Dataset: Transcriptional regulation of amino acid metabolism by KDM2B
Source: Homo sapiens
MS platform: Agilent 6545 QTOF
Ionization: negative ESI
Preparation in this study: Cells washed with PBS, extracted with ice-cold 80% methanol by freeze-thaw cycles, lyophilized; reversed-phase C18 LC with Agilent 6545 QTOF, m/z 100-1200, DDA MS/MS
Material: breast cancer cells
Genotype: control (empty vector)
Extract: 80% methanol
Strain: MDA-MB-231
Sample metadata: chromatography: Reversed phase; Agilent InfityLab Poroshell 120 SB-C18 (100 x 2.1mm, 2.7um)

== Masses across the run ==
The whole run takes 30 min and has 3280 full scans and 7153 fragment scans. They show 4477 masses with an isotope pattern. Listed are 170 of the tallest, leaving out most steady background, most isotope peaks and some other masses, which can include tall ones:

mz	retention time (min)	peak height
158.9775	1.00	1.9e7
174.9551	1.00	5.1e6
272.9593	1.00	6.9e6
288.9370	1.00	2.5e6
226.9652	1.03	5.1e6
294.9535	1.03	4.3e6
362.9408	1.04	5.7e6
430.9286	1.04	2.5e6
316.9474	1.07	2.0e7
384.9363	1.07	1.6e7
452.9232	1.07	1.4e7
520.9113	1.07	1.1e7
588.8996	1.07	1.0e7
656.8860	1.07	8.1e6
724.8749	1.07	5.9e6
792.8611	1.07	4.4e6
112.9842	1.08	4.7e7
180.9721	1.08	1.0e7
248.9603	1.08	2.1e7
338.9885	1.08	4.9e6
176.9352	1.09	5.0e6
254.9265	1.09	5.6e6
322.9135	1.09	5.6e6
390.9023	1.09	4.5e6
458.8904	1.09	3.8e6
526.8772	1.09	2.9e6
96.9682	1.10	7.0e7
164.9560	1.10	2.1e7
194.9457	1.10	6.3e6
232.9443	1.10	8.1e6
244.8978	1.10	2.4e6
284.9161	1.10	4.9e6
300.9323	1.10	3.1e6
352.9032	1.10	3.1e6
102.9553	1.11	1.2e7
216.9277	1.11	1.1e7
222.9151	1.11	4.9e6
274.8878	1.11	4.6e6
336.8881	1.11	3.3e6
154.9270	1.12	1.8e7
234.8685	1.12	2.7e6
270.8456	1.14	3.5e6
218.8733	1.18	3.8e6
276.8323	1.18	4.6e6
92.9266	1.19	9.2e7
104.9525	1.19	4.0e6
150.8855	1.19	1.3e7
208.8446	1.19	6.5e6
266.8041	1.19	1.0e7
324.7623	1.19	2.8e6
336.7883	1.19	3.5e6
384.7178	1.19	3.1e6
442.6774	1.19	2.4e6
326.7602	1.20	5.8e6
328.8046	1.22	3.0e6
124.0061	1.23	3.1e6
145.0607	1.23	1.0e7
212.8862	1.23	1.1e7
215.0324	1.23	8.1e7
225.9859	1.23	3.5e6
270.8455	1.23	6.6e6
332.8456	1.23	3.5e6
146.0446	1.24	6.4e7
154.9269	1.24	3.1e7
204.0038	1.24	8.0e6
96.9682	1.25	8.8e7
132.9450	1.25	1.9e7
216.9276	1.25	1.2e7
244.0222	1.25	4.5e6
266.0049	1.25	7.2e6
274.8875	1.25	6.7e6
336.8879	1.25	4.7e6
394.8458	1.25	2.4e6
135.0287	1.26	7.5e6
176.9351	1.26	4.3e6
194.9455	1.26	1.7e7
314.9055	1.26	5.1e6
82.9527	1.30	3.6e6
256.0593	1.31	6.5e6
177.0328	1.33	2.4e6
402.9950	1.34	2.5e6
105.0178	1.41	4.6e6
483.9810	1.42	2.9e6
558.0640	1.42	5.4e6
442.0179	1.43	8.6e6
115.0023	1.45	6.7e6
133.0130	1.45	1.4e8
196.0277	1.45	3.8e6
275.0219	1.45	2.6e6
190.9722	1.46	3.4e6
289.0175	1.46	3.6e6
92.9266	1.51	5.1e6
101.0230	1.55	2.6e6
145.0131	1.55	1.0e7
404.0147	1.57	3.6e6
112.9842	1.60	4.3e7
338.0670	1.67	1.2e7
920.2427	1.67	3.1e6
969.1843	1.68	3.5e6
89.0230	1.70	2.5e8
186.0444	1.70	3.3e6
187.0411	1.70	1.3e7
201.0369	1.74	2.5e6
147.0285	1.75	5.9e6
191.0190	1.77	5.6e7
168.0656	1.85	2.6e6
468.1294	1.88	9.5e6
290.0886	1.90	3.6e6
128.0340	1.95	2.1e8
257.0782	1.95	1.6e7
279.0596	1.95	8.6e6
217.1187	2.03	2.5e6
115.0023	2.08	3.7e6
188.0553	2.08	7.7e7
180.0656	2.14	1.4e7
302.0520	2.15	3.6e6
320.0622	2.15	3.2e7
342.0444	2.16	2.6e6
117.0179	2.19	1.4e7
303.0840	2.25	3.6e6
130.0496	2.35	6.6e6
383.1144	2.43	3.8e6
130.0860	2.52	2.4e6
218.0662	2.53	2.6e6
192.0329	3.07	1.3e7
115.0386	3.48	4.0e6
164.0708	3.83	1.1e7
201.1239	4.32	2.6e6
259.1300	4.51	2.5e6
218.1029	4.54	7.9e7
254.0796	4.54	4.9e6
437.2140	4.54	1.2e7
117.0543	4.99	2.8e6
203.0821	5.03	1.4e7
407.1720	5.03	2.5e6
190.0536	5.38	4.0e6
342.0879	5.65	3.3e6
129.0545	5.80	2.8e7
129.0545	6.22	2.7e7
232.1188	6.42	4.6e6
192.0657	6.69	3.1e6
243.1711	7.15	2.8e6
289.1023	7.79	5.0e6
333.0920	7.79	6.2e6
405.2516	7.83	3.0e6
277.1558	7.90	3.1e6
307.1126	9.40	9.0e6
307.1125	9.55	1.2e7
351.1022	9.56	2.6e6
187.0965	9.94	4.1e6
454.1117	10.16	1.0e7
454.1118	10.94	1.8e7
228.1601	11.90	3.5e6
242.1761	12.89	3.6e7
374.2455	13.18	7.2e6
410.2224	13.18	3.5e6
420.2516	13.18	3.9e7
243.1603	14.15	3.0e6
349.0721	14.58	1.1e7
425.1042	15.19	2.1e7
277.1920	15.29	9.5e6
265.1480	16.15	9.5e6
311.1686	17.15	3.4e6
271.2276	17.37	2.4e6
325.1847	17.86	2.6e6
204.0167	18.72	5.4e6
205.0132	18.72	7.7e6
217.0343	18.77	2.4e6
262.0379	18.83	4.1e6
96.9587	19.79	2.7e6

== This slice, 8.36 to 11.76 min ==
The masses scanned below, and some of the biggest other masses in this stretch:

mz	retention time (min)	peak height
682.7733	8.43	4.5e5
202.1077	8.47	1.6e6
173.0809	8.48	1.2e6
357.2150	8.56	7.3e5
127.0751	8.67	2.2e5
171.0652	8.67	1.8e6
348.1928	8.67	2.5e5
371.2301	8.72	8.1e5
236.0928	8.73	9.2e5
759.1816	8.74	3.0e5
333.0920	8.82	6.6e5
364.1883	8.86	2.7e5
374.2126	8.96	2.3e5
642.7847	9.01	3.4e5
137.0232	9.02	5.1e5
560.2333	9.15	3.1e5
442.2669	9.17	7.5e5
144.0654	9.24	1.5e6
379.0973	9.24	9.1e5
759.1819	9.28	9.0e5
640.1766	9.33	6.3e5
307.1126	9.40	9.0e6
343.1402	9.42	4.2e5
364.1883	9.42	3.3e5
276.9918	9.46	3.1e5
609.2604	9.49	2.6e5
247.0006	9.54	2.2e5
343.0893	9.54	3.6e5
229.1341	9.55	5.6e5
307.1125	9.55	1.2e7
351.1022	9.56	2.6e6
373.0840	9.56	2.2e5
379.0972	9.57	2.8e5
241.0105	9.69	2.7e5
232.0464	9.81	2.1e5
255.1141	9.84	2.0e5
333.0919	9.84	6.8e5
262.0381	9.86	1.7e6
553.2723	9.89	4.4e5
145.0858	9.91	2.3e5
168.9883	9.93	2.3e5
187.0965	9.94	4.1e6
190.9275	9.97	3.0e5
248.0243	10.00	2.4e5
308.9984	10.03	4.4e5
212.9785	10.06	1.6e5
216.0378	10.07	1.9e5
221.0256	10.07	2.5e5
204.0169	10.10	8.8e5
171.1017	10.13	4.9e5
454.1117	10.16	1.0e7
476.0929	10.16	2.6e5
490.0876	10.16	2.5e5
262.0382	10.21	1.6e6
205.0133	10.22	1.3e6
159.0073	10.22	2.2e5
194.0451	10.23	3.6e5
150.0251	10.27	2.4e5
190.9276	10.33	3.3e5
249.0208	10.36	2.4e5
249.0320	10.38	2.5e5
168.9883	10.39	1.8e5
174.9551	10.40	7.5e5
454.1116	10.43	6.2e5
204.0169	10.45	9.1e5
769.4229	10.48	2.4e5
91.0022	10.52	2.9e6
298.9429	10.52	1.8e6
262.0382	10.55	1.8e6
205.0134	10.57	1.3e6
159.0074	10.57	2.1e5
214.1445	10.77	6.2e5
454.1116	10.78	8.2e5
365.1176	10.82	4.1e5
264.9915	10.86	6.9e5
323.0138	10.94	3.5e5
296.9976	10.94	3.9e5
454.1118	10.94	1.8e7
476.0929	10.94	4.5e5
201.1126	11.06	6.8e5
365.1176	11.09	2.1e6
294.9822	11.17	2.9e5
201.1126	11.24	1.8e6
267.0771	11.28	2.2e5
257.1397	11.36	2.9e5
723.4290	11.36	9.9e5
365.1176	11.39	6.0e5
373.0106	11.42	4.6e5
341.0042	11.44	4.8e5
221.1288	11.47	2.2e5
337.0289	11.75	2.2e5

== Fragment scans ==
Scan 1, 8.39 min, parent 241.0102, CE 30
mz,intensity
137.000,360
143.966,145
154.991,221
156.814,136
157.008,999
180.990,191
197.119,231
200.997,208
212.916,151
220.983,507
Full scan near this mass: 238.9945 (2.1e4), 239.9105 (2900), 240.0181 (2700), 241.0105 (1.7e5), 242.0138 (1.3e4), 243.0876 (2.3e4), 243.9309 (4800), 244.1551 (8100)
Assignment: Tentative composition C6H4F7O2-. Estimated probability 0.73.
Annotated peaks:
- m/z 137.000 C5HF4-
- m/z 157.008 C5H2F5- loss of CH2F2O2

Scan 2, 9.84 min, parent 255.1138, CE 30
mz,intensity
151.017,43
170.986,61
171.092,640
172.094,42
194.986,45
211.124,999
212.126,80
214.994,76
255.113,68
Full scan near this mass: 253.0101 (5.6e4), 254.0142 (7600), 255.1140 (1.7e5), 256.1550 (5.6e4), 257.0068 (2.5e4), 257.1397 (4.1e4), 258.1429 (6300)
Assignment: C15H15N2O2-; most likely C15H16N2O2 as [M-H]-. No structure assigned.

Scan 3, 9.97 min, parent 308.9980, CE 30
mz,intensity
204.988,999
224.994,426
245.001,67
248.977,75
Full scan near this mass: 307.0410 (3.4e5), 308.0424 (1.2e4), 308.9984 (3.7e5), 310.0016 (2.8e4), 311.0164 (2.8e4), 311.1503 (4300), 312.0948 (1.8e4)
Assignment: C7H5F7NaO4-; most likely C6H5F7O2 as [M-H+HCOONa]-. No structure assigned. This ion alone may not settle the call. Estimated probability 0.81.
Annotated peaks:
- m/z 224.994 C6H3F5NaO2- loss of CH2F2O2
- m/z 248.977 C7F7O2-

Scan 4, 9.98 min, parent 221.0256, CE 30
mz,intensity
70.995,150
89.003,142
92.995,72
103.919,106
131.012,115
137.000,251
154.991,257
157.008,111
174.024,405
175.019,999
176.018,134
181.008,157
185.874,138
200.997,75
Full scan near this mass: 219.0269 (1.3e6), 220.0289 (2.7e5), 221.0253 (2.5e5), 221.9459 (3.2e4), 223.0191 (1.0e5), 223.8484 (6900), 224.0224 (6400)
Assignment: Precursor loses CH2O2 to 175.019, CH2O2 + H2O to 157.008.

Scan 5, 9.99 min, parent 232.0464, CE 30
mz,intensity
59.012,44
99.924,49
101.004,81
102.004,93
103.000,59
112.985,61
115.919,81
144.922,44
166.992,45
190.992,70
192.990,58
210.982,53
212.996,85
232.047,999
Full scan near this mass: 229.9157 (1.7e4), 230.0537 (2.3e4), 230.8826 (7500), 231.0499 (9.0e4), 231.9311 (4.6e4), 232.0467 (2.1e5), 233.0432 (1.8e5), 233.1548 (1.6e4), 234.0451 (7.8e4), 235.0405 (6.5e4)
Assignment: No confident match or formula.

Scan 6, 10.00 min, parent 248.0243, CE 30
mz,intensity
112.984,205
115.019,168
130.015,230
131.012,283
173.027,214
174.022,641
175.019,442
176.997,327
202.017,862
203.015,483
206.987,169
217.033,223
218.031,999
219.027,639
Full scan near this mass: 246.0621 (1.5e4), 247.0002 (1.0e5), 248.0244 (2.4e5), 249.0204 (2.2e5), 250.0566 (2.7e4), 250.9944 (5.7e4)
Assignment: Precursor loses CH2O2 to 202.017, C2H2O3 to 174.022.

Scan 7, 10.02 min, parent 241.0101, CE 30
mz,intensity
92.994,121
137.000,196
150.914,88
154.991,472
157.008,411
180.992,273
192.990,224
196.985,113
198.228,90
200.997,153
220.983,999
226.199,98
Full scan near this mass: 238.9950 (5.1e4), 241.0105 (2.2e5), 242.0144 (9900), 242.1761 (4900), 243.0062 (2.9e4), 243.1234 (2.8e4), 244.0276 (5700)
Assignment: Tentative composition C6H4F7O2-.

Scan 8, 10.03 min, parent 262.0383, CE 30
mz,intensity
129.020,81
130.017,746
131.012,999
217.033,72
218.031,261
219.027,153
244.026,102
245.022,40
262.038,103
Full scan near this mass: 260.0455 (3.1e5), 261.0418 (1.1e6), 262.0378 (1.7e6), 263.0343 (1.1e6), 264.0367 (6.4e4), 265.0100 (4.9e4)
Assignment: Reads as metal adduct ion. Estimated probability 0.60.

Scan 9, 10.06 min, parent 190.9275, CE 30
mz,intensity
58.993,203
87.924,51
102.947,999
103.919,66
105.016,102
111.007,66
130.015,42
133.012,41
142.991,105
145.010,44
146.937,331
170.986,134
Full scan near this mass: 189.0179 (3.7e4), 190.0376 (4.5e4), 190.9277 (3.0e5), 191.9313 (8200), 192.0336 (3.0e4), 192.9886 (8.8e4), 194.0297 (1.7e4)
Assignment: Reads as inorganic or metal-containing ion. Estimated probability 0.80.

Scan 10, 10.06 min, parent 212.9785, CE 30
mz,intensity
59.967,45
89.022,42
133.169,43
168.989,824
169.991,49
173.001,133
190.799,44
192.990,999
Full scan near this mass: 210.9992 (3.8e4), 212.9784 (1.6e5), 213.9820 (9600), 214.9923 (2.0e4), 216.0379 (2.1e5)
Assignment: The ion is C4F7O2-. Much of the strong signal is not assigned to this ion.

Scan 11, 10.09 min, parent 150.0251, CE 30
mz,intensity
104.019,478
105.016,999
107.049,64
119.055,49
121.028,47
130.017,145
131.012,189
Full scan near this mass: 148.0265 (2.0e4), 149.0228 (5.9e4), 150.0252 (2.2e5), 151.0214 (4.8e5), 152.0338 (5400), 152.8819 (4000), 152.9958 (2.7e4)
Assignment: Precursor loses HF to 130.017, CH2O2 to 104.019.

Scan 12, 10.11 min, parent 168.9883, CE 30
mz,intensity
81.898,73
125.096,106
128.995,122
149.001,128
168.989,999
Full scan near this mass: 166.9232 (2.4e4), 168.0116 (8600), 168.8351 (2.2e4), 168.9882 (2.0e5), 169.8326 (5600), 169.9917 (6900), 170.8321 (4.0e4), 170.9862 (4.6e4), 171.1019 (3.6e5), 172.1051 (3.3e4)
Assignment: Reads as inorganic or metal-containing ion. This scan alone may not settle the call. Estimated probability 0.78.

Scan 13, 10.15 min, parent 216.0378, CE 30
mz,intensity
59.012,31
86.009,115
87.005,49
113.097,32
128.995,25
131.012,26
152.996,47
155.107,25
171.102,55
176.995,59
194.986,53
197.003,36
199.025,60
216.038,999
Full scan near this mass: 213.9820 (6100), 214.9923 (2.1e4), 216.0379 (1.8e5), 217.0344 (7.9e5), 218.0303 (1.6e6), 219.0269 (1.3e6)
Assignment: Unassigned.

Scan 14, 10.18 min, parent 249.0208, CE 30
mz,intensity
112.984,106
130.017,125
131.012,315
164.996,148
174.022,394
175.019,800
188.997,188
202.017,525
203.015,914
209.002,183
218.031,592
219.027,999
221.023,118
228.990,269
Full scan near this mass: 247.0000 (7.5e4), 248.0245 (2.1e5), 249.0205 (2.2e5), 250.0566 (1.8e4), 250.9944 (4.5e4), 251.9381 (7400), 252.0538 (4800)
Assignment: Precursor loses CO to 221.023, C2H4O2 to 188.997, C2H2O3 to 175.019.

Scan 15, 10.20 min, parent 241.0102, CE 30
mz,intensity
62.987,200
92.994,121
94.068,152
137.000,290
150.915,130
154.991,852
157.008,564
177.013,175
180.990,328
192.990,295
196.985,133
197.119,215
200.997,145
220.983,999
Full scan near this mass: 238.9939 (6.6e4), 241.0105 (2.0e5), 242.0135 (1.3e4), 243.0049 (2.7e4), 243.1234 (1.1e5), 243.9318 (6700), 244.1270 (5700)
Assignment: Tentative composition C6H4F7O2-.

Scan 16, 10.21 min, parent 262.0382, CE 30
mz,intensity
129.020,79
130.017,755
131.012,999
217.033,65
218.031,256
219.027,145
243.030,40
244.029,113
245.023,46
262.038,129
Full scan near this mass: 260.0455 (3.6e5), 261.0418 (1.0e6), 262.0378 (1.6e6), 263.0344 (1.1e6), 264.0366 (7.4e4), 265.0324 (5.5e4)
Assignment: Reads as metal adduct ion. Estimated probability 0.60.

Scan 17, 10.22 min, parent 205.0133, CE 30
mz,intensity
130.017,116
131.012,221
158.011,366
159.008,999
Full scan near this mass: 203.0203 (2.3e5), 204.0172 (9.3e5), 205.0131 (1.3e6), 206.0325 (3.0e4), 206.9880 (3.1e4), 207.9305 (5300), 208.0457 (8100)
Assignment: Tentative composition C10H5O5-. This ion alone may not settle the call. Estimated probability 0.52.

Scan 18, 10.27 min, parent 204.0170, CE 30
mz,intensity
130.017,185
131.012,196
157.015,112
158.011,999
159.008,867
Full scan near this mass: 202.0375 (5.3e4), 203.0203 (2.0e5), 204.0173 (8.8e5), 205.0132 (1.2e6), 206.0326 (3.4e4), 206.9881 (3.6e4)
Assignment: Precursor loses CH2O2 to 158.011, C2H2O3 to 130.017.

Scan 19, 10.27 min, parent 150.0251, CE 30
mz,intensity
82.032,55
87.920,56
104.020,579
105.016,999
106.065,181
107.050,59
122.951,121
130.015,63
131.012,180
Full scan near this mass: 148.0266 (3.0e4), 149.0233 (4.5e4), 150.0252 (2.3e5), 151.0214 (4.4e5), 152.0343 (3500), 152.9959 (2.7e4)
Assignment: Precursor loses CH2O2 to 104.020.

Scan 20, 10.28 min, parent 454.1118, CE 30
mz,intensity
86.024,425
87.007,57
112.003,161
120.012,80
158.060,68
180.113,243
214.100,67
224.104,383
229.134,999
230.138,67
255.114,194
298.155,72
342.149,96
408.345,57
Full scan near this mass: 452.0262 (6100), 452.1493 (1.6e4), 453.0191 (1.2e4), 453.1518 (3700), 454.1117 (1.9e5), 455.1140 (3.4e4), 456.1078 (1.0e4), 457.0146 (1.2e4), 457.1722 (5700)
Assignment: Tentative composition C19H24N3O6S2-. Estimated probability 0.59.
Annotated peaks:
- m/z 86.024 C3H4NO2-
- m/z 112.003 C4H2NO3-
- m/z 120.012 C3H6NO2S-
- m/z 158.060 C10H8NO-
- m/z 180.113 C9H14N3O-
- m/z 214.100 C9H16N3OS-
- m/z 224.104 C12H16O4-•

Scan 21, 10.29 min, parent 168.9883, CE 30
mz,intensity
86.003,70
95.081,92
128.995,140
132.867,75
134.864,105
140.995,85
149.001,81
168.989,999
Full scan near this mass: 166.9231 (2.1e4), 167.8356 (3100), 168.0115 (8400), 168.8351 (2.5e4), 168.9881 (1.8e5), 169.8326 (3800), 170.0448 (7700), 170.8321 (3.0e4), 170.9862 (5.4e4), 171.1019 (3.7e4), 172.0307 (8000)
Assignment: Reads as inorganic or metal-containing ion. This scan alone may not settle the call. Estimated probability 0.78.

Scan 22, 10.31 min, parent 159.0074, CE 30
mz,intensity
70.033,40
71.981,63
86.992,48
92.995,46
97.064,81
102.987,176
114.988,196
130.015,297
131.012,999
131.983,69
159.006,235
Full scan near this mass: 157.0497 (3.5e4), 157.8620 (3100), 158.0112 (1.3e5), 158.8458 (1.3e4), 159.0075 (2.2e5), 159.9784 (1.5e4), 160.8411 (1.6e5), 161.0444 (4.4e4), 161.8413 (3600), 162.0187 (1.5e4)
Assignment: C9H3O3-; most likely C9H4O3 as [M-H]-. No structure assigned. Estimated probability 0.84.

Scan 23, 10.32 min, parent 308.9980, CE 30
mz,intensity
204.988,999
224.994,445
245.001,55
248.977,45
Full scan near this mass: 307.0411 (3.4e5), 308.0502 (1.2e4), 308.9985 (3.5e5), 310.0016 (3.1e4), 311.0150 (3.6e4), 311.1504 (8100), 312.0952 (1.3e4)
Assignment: C7H5F7NaO4-; most likely C6H5F7O2 as [M-H+HCOONa]-. No structure assigned. This ion alone may not settle the call. Estimated probability 0.80.
Annotated peaks:
- m/z 224.994 C6H3F5NaO2- loss of CH2F2O2
- m/z 248.977 C7F7O2-

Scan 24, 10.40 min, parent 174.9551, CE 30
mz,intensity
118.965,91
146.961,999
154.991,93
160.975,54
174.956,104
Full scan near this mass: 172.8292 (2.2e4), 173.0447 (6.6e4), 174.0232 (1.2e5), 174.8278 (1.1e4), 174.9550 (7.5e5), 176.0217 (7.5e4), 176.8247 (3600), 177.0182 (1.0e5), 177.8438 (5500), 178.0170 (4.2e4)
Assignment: Reads as calcium adduct ion (CaC3H3O6-). This scan alone may not settle the call. Estimated probability 0.80.

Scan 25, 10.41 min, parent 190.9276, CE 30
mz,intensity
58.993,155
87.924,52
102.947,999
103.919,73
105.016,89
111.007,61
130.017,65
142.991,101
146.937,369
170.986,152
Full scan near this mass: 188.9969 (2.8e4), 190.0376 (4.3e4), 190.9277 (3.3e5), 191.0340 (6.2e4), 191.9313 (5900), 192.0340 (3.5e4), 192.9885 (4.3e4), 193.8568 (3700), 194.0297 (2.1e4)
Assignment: Reads as inorganic or metal-containing ion. Estimated probability 0.80.

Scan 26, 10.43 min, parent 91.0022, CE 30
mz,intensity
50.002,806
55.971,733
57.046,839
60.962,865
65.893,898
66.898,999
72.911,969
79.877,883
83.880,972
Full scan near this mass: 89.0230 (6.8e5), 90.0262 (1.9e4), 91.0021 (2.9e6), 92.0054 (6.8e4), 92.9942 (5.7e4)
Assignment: Reads as inorganic or metal-containing ion. Estimated probability 0.65.

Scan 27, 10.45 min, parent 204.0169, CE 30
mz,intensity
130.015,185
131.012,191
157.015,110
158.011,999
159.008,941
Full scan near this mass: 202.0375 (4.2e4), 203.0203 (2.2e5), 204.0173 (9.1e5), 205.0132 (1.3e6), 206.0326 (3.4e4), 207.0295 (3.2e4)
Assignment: Precursor loses CH2O2 to 158.011, C2H2O3 to 130.015.

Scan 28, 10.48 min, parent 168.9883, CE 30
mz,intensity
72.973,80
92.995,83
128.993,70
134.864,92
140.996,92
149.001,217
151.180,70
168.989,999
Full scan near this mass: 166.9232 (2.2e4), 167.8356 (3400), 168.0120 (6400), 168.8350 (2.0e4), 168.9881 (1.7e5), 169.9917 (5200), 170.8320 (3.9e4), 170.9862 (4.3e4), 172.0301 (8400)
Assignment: Reads as inorganic or metal-containing ion. This scan alone may not settle the call. Estimated probability 0.78.

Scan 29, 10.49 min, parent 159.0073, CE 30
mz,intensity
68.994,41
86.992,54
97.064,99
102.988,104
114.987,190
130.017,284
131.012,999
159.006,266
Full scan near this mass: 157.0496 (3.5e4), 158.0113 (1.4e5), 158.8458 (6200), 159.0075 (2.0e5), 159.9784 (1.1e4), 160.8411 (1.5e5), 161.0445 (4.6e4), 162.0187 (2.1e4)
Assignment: C9H3O3-; most likely C9H4O3 as [M-H]-. No structure assigned. Estimated probability 0.83.

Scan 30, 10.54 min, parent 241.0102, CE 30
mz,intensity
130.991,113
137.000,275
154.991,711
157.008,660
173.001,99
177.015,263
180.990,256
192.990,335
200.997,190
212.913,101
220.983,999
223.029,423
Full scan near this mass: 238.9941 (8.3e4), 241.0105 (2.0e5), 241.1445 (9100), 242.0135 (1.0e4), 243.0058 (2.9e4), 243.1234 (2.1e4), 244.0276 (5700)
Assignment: Tentative composition C6H4F7O2-.

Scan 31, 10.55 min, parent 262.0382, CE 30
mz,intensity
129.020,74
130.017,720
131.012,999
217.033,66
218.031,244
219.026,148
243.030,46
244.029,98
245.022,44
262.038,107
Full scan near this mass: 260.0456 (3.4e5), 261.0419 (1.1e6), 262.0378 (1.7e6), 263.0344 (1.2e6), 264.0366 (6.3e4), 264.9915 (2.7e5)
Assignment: Reads as metal adduct ion. Estimated probability 0.60.

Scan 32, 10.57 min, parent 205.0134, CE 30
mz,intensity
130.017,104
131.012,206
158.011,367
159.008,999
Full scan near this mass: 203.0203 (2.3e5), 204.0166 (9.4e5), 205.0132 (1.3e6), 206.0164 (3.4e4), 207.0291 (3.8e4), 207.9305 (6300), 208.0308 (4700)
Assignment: Tentative composition C10H5O5-. This ion alone may not settle the call. Estimated probability 0.58.

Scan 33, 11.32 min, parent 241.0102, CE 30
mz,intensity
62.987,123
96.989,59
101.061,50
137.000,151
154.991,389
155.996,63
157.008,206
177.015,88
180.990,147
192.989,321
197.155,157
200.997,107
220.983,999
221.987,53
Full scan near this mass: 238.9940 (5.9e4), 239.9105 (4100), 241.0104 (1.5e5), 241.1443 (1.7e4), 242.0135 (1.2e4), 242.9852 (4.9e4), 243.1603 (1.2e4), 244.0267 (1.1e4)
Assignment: Tentative composition C6H4F7O2-.

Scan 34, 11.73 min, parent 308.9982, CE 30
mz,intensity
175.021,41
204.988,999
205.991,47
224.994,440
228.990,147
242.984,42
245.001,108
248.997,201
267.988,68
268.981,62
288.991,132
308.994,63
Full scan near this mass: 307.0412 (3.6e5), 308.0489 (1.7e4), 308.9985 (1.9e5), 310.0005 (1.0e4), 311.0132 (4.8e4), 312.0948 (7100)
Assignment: Tentative composition C7H5F7NaO4-. This ion alone may not settle the call. Estimated probability 0.69.
Annotated peaks:
- m/z 224.994 C6H3F5NaO2- loss of CH2F2O2
- m/z 242.984 C6H2F6NaO2- loss of CH3FO2
- m/z 308.994 C7H5F7NaO4- precursor

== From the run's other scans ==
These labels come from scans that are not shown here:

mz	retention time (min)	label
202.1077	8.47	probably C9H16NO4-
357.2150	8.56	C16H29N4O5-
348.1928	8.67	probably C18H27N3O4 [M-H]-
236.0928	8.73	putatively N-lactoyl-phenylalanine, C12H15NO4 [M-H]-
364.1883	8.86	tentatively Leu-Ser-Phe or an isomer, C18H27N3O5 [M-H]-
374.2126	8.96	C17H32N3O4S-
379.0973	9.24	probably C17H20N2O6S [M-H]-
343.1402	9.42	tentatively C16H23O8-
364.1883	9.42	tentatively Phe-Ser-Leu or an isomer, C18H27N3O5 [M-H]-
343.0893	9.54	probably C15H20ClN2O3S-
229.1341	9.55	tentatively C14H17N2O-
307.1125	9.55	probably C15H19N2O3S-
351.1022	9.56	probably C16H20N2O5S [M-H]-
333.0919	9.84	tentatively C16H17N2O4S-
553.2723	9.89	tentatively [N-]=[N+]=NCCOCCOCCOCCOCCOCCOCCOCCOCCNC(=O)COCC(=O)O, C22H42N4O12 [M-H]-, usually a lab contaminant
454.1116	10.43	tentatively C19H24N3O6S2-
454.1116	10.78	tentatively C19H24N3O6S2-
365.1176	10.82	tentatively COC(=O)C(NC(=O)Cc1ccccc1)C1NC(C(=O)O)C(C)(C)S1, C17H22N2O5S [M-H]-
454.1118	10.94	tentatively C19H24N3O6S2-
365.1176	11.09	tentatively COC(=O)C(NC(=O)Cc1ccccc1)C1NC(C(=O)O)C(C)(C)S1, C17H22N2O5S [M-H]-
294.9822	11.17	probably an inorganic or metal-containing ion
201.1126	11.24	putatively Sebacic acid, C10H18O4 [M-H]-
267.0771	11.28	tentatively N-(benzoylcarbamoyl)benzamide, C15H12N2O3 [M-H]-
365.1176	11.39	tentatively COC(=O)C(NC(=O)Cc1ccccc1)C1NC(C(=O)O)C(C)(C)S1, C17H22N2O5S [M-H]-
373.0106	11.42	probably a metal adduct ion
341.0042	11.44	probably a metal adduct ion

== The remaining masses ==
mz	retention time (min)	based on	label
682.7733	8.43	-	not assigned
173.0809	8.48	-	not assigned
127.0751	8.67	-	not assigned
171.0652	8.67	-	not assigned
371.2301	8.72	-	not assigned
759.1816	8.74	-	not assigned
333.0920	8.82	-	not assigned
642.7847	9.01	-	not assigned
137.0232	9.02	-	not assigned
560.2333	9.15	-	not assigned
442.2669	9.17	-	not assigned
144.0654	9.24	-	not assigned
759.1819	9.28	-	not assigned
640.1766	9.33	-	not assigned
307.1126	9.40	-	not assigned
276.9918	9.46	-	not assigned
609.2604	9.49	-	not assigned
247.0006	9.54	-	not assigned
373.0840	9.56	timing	probably [M+Na-2H]- of the molecule that gives 351.1022 (C16H20N2O5S)
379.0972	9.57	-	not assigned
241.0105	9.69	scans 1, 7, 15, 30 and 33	tentatively C6H4F7O2-
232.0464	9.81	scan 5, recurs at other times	not assigned (perhaps background, or a peak's tail)
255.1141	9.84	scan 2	probably C15H16N2O2 [M-H]-
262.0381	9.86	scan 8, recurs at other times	probably a metal adduct ion (perhaps background, or a peak's tail)
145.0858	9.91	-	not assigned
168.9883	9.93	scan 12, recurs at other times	probably an inorganic or metal-containing ion (perhaps background, or a peak's tail)
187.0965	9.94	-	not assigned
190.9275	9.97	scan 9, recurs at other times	probably an inorganic or metal-containing ion (perhaps background, or a peak's tail)
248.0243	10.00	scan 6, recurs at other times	not assigned (perhaps background, or a peak's tail)
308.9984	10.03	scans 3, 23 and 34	probably C6H5F7O2 [M-H+HCOONa]-
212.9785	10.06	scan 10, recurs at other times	probably C4F7O2- (the spectrum may be mixed) (perhaps background, or a peak's tail)
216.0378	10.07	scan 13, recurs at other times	not assigned (perhaps background, or a peak's tail)
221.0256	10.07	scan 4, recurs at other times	not assigned (perhaps background, or a peak's tail)
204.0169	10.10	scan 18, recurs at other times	not assigned (perhaps background, or a peak's tail)
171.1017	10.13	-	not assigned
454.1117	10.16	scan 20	tentatively C19H24N3O6S2-, which with 490.0876 and 476.0929 fits [M-H]- of C19H25N3O6S2
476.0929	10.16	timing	probably [M+Na-2H]- of the molecule that gives 454.1117 (tentatively C19H25N3O6S2)
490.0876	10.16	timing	probably [M+Cl]- of the molecule that gives 454.1117 (tentatively C19H25N3O6S2)
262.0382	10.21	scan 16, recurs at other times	probably a metal adduct ion (perhaps background, or a peak's tail)
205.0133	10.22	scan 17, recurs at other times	tentatively C10H5O5- (perhaps background, or a peak's tail)
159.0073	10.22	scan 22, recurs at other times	probably C9H4O3 [M-H]- (perhaps background, or a peak's tail)
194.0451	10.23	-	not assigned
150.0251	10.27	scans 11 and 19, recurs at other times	not assigned (perhaps background, or a peak's tail)
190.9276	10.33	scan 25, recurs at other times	probably an inorganic or metal-containing ion (perhaps background, or a peak's tail)
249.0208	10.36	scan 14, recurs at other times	not assigned (perhaps background, or a peak's tail)
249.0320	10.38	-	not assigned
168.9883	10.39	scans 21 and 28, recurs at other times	probably an inorganic or metal-containing ion (perhaps background, or a peak's tail)
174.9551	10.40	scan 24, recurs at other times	probably a calcium adduct ion (perhaps background, or a peak's tail)
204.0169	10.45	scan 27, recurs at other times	not assigned (perhaps background, or a peak's tail)
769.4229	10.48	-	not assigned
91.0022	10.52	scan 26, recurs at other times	probably an inorganic or metal-containing ion (perhaps background, or a peak's tail)
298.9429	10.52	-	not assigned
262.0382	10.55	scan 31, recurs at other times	probably a metal adduct ion (perhaps background, or a peak's tail)
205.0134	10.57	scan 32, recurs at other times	tentatively C10H5O5- (perhaps background, or a peak's tail)
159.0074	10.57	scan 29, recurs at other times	probably C9H4O3 [M-H]- (perhaps background, or a peak's tail)
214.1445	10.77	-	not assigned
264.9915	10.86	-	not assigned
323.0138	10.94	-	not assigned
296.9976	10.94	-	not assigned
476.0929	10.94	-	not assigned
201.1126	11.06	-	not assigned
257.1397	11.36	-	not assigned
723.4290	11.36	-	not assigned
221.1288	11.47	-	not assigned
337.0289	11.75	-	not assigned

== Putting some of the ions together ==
- At 9.56 min, 2 masses probably come from one molecule, C16H20N2O5S: 351.1022 [M-H]- and 373.0840 [M+Na-2H]-.
- At 10.16 min, 3 masses probably come from one molecule, C19H25N3O6S2: 454.1117 [M-H]-, 490.0876 [M+Cl]- and 476.0929 [M+Na-2H]-.